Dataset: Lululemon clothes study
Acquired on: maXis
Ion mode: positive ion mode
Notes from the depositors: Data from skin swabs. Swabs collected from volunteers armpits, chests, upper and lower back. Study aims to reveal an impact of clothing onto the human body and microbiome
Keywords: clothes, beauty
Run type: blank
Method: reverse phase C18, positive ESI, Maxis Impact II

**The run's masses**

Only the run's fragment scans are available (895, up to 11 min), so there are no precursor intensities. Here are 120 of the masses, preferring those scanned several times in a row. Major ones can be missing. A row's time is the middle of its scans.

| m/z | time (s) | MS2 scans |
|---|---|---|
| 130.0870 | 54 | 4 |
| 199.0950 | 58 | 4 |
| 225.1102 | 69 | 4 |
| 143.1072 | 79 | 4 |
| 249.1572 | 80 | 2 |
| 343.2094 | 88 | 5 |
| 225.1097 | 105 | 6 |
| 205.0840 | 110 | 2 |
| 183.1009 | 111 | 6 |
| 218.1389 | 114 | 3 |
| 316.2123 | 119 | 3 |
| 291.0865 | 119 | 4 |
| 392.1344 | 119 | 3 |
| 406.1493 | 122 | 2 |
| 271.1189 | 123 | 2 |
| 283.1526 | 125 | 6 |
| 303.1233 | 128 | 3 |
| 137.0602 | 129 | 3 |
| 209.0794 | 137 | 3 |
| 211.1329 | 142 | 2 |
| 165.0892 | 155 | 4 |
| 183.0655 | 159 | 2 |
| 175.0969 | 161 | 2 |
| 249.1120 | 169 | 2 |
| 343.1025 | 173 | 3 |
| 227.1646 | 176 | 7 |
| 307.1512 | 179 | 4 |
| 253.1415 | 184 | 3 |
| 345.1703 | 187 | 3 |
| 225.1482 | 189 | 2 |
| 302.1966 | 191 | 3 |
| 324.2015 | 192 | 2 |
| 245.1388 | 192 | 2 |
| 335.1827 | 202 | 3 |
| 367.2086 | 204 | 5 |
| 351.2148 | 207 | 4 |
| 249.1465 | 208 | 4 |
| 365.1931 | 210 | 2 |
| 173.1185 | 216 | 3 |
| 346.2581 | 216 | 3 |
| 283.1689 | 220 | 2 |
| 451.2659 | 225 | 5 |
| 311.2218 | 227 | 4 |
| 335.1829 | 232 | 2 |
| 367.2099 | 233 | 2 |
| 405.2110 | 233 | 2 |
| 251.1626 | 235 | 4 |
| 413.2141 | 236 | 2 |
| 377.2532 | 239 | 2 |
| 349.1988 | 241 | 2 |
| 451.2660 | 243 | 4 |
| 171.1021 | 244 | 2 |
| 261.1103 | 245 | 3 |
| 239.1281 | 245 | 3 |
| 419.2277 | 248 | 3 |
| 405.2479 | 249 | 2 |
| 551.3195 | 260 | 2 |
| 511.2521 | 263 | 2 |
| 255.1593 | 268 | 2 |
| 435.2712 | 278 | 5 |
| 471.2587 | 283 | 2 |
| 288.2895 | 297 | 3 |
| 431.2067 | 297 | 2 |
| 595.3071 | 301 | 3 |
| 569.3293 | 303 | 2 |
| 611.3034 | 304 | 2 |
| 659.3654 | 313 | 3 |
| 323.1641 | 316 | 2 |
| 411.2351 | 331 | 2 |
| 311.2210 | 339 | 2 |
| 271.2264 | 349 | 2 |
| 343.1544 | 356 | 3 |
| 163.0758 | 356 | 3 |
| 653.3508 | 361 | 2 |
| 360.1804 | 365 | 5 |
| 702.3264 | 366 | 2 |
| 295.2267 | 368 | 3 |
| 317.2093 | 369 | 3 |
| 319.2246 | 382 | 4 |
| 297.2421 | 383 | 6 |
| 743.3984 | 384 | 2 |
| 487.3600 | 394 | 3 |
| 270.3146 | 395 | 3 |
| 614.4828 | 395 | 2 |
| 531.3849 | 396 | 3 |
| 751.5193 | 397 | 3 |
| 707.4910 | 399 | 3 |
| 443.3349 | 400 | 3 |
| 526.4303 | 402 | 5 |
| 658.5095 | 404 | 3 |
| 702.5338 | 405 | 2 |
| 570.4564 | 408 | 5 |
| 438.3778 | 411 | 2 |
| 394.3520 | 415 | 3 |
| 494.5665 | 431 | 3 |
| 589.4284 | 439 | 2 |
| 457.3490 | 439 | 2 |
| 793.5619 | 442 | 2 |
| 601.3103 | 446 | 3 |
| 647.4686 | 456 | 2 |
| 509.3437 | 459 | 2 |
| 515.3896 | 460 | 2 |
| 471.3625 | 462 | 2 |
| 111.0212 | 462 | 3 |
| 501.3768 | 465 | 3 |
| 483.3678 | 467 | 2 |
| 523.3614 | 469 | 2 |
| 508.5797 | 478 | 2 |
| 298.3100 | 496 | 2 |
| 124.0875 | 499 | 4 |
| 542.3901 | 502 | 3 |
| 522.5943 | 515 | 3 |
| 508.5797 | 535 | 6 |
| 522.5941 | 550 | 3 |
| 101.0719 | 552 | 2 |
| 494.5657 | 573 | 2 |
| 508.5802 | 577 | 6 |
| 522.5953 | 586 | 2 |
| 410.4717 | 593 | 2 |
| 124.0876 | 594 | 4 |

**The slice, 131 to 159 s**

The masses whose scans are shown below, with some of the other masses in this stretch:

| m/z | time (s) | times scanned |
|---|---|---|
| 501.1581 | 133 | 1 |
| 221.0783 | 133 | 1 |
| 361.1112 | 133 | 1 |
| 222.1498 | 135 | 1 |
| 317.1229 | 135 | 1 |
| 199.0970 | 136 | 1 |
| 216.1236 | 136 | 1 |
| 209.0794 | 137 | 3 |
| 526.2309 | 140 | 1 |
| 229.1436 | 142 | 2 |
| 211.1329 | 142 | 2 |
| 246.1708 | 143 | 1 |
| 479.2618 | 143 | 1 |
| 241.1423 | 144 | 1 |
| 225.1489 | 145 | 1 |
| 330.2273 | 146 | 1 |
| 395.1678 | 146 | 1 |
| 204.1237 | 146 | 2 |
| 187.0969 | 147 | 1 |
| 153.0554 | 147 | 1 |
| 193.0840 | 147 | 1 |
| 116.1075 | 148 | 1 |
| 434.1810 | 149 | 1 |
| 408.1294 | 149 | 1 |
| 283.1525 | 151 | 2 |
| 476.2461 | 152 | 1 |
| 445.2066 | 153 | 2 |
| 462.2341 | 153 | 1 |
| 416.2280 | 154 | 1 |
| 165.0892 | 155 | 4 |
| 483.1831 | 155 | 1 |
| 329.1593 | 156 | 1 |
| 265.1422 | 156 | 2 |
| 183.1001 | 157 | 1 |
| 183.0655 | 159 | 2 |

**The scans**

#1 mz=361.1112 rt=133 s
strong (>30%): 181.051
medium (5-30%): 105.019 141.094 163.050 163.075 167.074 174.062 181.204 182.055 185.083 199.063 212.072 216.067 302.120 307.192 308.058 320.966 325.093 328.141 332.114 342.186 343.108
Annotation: Ion formula probably C15H21O10+. A better scan would help confirm this.
Peak formulas, by exact mass: 105.019 C3H5O4+; 163.075 C10H11O2+; 181.051 C9H9O4+; 185.083 C9H13O4+; 325.093 C15H17O8+ loss of 2 H2O

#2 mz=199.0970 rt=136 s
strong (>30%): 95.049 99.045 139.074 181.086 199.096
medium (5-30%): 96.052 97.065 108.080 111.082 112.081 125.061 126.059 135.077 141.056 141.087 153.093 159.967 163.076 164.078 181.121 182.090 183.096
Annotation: Likely formula C10H14O4 ([M+H]+, ion C10H15O4+).
Peak formulas, by exact mass: 95.049 C6H7O+; 97.065 C6H9O+; 99.045 C5H7O2+; 111.082 C7H11O+ loss of C3H4O3; 125.061 C7H9O2+ loss of C3H6O2; 139.074 C8H11O2+ loss of C2H4O2; 141.056 C7H9O3+ loss of C3H6O; 163.076 C10H11O2+ loss of 2 H2O; 181.086 C10H13O3+ loss of H2O; 199.096 C10H15O4+ (precursor)

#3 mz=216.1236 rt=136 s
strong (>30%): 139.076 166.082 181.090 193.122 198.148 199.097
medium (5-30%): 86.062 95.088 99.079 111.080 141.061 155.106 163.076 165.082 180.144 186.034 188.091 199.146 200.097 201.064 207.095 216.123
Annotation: Elutes with scan 2, and the two masses fit one molecule, C10H14O4, as [M+H]+ there and [M+NH4]+ here. The ion is then C10H18NO4+.

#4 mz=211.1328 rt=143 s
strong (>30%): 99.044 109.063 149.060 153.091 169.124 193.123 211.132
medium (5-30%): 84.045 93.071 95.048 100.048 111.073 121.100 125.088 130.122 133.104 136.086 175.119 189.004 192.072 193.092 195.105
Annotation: Composition C12H19O3+; not identified further.
Peak formulas, by exact mass: 93.071 C7H9+; 95.048 C6H7O+; 99.044 C5H7O2+; 121.100 C9H13+ loss of C3H6O3; 149.060 C9H9O2+; 153.091 C9H13O2+ loss of C3H6O; 169.124 C10H17O2+ loss of C2H2O; 193.123 C12H17O2+ loss of H2O; 211.132 C12H19O3+ (precursor)

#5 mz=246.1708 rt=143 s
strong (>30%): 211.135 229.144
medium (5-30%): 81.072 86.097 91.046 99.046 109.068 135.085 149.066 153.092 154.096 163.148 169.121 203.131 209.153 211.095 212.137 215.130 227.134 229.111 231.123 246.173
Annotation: Composition C12H24NO4+; not identified further.
Peak formulas, by exact mass: 99.046 C5H7O2+; 153.092 C9H13O2+; 169.121 C10H17O2+ loss of C2H7NO2; 211.135 C12H19O3+ loss of H2O + NH3; 215.130 C11H19O4+ loss of CH5N; 229.144 C12H21O4+ loss of NH3; 246.173 C12H24NO4+ (precursor)

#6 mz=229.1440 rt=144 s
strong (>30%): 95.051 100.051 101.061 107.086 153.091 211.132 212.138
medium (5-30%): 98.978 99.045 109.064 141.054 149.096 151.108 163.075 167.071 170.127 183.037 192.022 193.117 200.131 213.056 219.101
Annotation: Ion formula probably C12H21O4+.

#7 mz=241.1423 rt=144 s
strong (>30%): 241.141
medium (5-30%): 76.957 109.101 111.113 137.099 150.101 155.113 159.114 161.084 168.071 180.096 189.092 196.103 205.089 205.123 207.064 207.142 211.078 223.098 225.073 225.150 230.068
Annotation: Ion formula probably C13H21O4+. A better scan would help confirm this. Much of the strong signal is not assigned to this ion.

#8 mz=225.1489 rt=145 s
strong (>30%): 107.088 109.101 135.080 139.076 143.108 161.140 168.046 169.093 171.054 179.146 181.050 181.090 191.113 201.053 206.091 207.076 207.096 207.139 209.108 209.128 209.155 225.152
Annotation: Ion formula probably C13H21O3+. Much of the strong signal is not assigned to this ion.

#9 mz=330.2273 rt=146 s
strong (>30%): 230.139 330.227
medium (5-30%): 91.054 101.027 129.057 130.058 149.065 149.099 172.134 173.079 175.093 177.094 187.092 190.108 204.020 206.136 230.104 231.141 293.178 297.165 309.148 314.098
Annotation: Ion formula probably C17H32NO5+. A better scan would help confirm this.

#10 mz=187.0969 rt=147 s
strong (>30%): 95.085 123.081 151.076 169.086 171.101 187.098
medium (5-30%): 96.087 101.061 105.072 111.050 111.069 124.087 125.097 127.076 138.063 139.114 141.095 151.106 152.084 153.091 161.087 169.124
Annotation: Composition C9H15O4+; not identified further.

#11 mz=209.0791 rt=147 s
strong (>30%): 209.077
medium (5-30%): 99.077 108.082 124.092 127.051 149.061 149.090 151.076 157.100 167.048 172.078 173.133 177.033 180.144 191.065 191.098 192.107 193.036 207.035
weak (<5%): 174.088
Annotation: Ion formula probably C9H14NaO4+. A better scan would help confirm this.

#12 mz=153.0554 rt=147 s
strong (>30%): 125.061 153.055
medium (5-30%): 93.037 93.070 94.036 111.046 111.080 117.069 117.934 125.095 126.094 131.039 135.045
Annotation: Likely formula C8H8O3 ([M+H]+, ion C8H9O3+).
Peak formulas, by exact mass: 111.046 C6H7O2+ loss of C2H2O; 125.061 C7H9O2+ loss of CO; 135.045 C8H7O2+ loss of H2O; 153.055 C8H9O3+ (precursor)
Possible structures for C8H8O3 [M+H]+ (probability): Vanillin, COc1cc(C=O)ccc1O: 0.24; 2-acetyl-4-methylidenecyclopentane-1,3-dione, C=C1CC(=O)C(C(C)=O)C1=O: 0.04; none of these: 0.72

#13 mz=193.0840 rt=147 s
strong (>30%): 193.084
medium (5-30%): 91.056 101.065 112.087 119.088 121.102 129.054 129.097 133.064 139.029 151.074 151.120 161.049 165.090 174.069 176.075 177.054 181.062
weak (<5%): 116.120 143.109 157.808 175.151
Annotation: Ion formula probably C9H14NaO3+. A better scan would help confirm this.

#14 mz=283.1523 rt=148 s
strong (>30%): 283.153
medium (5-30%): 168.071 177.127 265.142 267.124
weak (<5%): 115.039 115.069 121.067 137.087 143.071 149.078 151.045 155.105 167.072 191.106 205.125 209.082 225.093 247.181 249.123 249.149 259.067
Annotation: Ion formula probably C15H23O5+.

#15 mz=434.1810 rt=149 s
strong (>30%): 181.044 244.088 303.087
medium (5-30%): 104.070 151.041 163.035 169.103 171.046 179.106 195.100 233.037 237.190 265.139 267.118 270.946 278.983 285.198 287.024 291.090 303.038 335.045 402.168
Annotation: Low-mass fragments fit 104.070 C4H10NO2+. No confident formula. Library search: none.

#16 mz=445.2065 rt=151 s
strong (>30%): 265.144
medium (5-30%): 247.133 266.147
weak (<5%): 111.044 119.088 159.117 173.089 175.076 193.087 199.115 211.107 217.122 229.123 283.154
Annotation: Level 3: C21H32O10 | [M+H]+ | CC(C=CC1(O)C2(C)COC1(C)CC(OC1OC(CO)C(O)C(O)C1O)C2)=CC(=O)O or isomer.
Peak formulas, by exact mass: 111.044 C6H7O2+; 193.087 C11H13O3+; 217.122 C14H17O2+; 229.123 C15H17O2+; 247.133 C15H19O3+; 265.144 C15H21O4+

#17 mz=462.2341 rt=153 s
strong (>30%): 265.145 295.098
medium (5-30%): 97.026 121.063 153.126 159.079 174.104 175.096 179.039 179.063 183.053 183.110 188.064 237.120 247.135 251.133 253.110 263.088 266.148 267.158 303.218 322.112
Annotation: Elutes with scan 16, and together they fit one molecule, C21H32O10, as [M+H]+ there and [M+NH4]+ here. That would make the ion C21H36NO10+.

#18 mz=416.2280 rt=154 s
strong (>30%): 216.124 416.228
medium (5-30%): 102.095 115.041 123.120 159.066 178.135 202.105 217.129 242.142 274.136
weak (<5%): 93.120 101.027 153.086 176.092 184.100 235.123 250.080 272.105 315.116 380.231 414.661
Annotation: Likely formula C20H33NO8 ([M+H]+, ion C20H34NO8+). A better scan would help confirm this.
Peak formulas, by exact mass: 159.066 C7H11O4+; 176.092 C7H14NO4+; 216.124 C10H18NO4+; 416.228 C20H34NO8+ (precursor)
Possible structures for C20H33NO8 [M+H]+ (probability): COC(=O)CCC(=O)OCCN1C(C)(C)CC(OC(=O)CCC(=O)O)CC1(C)C (in silico): 0.16; none of these: 0.84

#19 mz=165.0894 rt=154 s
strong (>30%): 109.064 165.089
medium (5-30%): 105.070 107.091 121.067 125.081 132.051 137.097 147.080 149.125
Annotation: Likely formula C10H12O2 ([M+H]+, ion C10H13O2+).
Peak formulas, by exact mass: 105.070 C8H9+ loss of C2H4O2; 109.064 C7H9O+ loss of C3H4O; 137.097 C9H13O+ loss of CO; 147.080 C10H11O+ loss of H2O
Possible structures for C10H12O2 [M+H]+ (probability): O-Cresyl glycidyl ether, Cc1ccccc1OCC1CO1: 0.25; 2-ethylidene-3,3a,4,5-tetrahydro-1-benzofuran-6-one, CC=C1CC2CCC(=O)C=C2O1: 0.05; 3a-methyl-2,3,4,5-tetrahydroindene-1,6-dione, CC12CCC(=O)C=C1C(=O)CC2: 0.04; none of these: 0.66

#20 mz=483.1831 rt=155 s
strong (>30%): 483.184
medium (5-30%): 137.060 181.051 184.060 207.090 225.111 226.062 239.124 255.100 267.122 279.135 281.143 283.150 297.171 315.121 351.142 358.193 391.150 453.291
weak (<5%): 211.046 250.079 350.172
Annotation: Likely formula C21H32O11 ([M+Na]+, ion C21H32NaO11+). Another ion of the same compound would help confirm this.
Peak formulas, by exact mass: 137.060 C8H9O2+; 181.051 C9H9O4+; 211.046 C6H11O8+; 239.124 C11H20NaO4+; 279.135 C19H19O2+; 283.150 C13H24NaO5+; 351.142 C16H24NaO7+; 483.184 C21H32NaO11+ (precursor)

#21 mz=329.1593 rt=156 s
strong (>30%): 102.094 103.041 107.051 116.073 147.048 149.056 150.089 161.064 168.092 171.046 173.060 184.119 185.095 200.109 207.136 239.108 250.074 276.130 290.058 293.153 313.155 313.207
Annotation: Ion formula probably C16H25O7+. A better scan would help confirm this. Much of the strong signal is not assigned to this ion.

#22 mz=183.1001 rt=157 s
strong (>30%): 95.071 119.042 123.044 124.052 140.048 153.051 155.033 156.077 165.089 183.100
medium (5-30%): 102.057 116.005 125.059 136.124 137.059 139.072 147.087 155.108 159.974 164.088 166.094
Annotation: Composition C10H15O3+; not identified further. A better scan would help confirm this.

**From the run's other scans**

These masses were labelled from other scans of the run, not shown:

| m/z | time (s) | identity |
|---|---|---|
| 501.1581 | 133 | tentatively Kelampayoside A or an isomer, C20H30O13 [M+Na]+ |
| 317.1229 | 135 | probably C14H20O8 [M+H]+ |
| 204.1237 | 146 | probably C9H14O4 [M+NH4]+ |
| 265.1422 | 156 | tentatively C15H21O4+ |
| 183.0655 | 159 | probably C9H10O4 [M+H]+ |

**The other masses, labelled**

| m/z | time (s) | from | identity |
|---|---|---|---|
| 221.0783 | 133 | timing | probably [M+Na]+ of the molecule that gives 199.0970 (C10H14O4) |
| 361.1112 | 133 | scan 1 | tentatively C15H21O10+ |
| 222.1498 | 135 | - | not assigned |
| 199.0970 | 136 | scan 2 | probably C10H14O4 [M+H]+ |
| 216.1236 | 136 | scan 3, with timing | probably [M+NH4]+ of the molecule that gives 199.0970 (C10H14O4) |
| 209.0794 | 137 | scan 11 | tentatively C9H14NaO4+ |
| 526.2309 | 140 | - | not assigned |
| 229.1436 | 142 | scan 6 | tentatively C12H21O4+ |
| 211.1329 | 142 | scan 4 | C12H19O3+ |
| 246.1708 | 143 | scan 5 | C12H24NO4+ |
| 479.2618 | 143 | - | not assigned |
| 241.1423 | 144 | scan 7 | tentatively C13H21O4+ (the spectrum may be mixed) |
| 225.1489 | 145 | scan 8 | tentatively C13H21O3+ (the spectrum may be mixed) |
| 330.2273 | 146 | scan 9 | tentatively C17H32NO5+ |
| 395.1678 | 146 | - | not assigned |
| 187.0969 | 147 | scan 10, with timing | probably [M+H]+ of the molecule that gives 204.1237 (C9H14O4) |
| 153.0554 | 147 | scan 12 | probably C8H8O3 [M+H]+ |
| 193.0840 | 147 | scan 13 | tentatively C9H14NaO3+ |
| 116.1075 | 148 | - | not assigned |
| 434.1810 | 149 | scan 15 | not assigned |
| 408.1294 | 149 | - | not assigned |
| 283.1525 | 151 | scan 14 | tentatively C15H23O5+ |
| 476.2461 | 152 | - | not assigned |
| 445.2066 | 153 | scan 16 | tentatively CC(C=CC1(O)C2(C)COC1(C)CC(OC1OC(CO)C(O)C(O)C1O)C2)=CC(=O)O or an isomer, C21H32O10 [M+H]+ |
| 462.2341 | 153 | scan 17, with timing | probably [M+NH4]+ of the molecule that gives 445.2066 (C21H32O10) |
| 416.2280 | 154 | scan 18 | probably C20H33NO8 [M+H]+ |
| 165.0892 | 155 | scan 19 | probably C10H12O2 [M+H]+ |
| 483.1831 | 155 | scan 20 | probably C21H32O11 [M+Na]+ |
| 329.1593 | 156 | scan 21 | tentatively C16H25O7+ (the spectrum may be mixed) |
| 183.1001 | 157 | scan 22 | probably C10H15O3+ |

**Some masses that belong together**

- At 136 s, 3 masses probably come from one molecule, C10H14O4: 199.0970 [M+H]+, 221.0783 [M+Na]+ and 216.1236 [M+NH4]+.
- At 146 s, 2 masses probably come from one molecule, C9H14O4: 204.1237 [M+NH4]+ and 187.0969 [M+H]+.
- At 153 s, 2 masses probably come from one molecule, tentatively CC(C=CC1(O)C2(C)COC1(C)CC(OC1OC(CO)C(O)C(O)C1O)C2)=CC(=O)O or an isomer (C21H32O10): 445.2066 [M+H]+ and 462.2341 [M+NH4]+.